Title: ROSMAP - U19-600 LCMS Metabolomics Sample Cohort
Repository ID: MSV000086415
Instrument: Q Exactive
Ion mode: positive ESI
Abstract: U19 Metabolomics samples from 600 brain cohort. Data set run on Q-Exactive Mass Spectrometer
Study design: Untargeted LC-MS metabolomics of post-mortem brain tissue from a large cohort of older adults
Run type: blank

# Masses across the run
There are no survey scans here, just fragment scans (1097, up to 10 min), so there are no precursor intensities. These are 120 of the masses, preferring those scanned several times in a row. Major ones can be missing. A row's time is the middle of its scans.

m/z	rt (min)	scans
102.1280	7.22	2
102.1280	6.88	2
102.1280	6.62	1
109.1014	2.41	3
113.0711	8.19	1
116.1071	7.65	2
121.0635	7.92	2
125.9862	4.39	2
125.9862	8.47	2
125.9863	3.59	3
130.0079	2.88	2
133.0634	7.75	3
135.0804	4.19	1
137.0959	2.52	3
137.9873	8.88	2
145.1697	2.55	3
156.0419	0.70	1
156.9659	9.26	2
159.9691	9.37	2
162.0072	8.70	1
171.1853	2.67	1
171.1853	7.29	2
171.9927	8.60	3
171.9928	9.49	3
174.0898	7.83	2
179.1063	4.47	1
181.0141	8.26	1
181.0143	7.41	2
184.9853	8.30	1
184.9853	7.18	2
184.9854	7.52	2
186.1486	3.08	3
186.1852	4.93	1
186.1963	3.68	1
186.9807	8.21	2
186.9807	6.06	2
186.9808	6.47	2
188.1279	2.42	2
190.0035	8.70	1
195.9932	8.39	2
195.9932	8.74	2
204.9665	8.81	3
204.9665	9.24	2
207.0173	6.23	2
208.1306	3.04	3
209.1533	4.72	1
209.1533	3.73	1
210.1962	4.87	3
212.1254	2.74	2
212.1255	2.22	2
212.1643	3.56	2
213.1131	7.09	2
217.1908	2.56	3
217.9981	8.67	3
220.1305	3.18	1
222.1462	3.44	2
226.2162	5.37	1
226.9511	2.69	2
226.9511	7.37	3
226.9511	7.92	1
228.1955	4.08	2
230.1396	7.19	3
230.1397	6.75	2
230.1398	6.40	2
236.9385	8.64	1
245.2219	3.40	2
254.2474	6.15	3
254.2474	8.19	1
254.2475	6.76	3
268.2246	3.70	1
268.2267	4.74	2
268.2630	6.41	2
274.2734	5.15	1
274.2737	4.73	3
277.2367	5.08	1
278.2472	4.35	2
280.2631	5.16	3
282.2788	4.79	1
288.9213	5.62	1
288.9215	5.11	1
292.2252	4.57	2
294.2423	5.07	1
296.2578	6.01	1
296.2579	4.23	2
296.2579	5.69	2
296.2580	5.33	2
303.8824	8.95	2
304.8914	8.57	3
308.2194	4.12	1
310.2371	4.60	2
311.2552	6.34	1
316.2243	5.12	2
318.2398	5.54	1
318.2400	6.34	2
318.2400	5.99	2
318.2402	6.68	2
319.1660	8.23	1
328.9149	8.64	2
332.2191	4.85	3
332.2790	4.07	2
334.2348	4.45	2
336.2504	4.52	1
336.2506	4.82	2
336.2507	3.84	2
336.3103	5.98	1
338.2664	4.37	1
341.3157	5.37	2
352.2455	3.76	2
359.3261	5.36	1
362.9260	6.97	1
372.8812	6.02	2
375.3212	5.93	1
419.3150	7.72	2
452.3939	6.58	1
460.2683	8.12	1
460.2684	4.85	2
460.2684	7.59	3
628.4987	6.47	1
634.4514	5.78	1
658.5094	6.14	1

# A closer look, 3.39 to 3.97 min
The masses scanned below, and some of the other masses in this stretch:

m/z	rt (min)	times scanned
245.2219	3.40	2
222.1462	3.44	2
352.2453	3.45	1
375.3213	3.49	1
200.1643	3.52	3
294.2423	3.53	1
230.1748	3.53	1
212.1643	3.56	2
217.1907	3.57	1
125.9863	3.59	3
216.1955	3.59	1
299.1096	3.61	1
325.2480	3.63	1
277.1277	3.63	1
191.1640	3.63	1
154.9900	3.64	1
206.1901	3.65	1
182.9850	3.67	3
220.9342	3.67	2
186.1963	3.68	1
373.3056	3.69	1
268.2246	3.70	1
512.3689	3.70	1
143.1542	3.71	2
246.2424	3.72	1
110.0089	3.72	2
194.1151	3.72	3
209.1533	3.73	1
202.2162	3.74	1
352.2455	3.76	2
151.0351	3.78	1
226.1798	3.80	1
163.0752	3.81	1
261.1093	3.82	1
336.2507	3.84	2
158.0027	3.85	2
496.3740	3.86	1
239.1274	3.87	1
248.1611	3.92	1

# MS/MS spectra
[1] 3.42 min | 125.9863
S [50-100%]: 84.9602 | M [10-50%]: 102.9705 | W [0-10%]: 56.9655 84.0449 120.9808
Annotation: Probably not a sample metabolite as such: calcium adduct ion, CaC3H4NO2+.

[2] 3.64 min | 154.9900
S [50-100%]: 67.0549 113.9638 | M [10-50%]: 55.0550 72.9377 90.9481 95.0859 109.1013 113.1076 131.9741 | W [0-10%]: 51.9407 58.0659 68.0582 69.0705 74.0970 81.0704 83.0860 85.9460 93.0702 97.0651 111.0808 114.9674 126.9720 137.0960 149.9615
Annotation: Probably not a sample metabolite as such: iron adduct ion, FeC4H7N2O+.

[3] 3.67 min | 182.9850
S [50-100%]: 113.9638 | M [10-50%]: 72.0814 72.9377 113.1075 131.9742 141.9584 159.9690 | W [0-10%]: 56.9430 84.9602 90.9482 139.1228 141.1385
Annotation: Likely inorganic or metal-containing ion.

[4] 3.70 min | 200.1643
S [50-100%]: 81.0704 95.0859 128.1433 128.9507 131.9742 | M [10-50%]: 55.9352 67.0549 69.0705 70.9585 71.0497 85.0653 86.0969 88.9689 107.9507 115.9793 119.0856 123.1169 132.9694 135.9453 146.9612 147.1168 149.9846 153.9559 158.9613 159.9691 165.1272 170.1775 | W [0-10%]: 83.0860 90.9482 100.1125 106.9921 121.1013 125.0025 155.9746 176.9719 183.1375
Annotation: Tentative composition C11H22NO2+. This scan alone may not settle the call. Much of the strong signal is not assigned to this ion.

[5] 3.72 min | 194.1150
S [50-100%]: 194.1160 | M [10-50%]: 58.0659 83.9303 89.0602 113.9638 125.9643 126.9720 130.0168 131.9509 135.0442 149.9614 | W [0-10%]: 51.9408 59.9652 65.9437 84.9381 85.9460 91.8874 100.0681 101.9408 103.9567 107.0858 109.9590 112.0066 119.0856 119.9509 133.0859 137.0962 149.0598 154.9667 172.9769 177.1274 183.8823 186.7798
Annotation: Likely inorganic or metal-containing ion. This scan alone may not settle the call.

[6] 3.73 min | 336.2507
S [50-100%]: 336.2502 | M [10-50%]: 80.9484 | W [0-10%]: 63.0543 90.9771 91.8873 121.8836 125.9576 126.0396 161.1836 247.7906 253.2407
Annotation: Tentative composition C18H35NNaO3+.

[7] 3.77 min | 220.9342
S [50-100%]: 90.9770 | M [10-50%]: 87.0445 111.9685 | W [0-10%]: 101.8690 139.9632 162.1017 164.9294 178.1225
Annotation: Likely inorganic or metal-containing ion. This scan alone may not settle the call.

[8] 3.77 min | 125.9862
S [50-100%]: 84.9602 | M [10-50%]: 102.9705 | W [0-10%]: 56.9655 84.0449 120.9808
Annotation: Probably not a sample metabolite as such: calcium adduct ion, CaC3H4NO2+.

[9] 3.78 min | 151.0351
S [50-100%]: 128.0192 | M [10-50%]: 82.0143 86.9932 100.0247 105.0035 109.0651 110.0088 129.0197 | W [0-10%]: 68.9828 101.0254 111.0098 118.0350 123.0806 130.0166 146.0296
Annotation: Probably not a sample metabolite as such: magnesium adduct ion, MgC5H7N2O2+.

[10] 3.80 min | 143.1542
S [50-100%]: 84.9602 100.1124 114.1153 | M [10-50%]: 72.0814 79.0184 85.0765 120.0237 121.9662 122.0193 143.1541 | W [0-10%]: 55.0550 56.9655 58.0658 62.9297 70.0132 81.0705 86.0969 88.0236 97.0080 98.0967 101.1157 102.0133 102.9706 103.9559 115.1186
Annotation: Ion C8H19N2+, likely [M+H]+ of C8H18N2; structure open.
Peak formulas, by exact mass:
143.1541: precursor
100.1124: C6H14N+
98.0967: C6H12N+
85.0765: C4H9N2+
72.0814: C4H10N+
58.0658: C3H8N+

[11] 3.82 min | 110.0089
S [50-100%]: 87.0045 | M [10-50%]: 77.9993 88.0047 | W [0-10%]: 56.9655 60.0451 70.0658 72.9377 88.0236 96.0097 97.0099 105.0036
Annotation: Probably not a sample metabolite as such: magnesium adduct ion, MgC3H4NO2+.

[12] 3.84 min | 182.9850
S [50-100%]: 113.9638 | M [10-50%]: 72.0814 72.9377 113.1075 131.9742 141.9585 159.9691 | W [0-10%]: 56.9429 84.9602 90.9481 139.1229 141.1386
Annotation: Likely inorganic or metal-containing ion.

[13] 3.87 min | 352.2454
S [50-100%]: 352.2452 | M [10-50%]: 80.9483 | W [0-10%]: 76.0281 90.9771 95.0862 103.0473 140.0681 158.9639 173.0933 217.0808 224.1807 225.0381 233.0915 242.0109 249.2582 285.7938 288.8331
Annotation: Composition C18H35NNaO4+; not identified further. This ion alone may not settle the call.

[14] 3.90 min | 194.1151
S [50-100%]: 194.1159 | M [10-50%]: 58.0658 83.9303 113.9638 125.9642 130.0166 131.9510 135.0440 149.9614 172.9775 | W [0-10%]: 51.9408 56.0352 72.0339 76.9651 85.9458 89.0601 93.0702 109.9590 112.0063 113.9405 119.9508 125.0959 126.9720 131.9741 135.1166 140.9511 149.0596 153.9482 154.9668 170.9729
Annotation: Likely inorganic or metal-containing ion. This scan alone may not settle the call.

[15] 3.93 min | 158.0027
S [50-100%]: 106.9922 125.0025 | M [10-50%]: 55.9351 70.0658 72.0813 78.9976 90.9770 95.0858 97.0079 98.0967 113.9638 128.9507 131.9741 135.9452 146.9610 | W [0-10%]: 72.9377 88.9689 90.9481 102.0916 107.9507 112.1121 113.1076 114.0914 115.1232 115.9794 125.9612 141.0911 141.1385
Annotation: Not annotated.

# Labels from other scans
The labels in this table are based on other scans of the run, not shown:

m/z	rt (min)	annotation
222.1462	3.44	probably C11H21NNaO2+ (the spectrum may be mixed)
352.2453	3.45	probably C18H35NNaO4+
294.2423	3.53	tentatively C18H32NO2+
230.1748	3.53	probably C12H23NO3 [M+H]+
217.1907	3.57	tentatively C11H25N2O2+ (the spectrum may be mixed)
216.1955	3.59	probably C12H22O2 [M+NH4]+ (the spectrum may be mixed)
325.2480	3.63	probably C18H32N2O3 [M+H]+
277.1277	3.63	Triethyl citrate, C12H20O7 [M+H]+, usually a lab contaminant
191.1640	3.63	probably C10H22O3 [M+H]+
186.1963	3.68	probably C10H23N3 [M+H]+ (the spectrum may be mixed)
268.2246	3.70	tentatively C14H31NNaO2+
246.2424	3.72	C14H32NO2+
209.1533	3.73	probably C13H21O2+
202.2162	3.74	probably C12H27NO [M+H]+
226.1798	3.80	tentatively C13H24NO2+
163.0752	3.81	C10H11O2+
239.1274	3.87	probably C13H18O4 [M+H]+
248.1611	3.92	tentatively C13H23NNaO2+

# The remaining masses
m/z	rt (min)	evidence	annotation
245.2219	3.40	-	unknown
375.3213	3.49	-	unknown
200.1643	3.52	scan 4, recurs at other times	tentatively C11H22NO2+ (the spectrum may be mixed) (perhaps background, or a peak's tail)
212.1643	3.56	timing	probably [M+H-H2O]+ of the molecule that gives 230.1748 (C12H23NO3)
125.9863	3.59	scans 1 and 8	probably a calcium adduct ion
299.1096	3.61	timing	probably [M+Na]+ of the molecule that gives 277.1277 (Triethyl citrate), usually a lab contaminant
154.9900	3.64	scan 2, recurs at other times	probably an iron adduct ion (perhaps background, or a peak's tail)
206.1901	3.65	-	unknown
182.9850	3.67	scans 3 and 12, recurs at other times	probably an inorganic or metal-containing ion (perhaps background, or a peak's tail)
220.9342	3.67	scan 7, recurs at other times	probably an inorganic or metal-containing ion (perhaps background, or a peak's tail)
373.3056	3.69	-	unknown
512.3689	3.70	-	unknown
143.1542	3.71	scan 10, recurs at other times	probably C8H18N2 [M+H]+ (perhaps background, or a peak's tail)
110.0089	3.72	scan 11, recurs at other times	probably a magnesium adduct ion (perhaps background, or a peak's tail)
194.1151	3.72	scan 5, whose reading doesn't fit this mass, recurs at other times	unknown (perhaps background, or a peak's tail)
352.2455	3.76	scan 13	probably C18H35NNaO4+
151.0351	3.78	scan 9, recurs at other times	probably a magnesium adduct ion (perhaps background, or a peak's tail)
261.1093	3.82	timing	probably [M+Na]+ of the molecule that gives 239.1274 (C13H18O4)
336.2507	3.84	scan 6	tentatively C18H35NNaO3+
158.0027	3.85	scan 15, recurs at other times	unknown (perhaps background, or a peak's tail)
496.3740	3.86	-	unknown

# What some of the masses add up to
- At 3.53 min, 2 masses probably come from one molecule, C12H23NO3: 230.1748 [M+H]+ and 212.1643 [M+H-H2O]+.
- At 3.63 min, 2 masses probably come from one molecule, Triethyl citrate (C12H20O7), usually a lab contaminant: 277.1277 [M+H]+ and 299.1096 [M+Na]+.
- At 3.87 min, 2 masses probably come from one molecule, C13H18O4: 239.1274 [M+H]+ and 261.1093 [M+Na]+.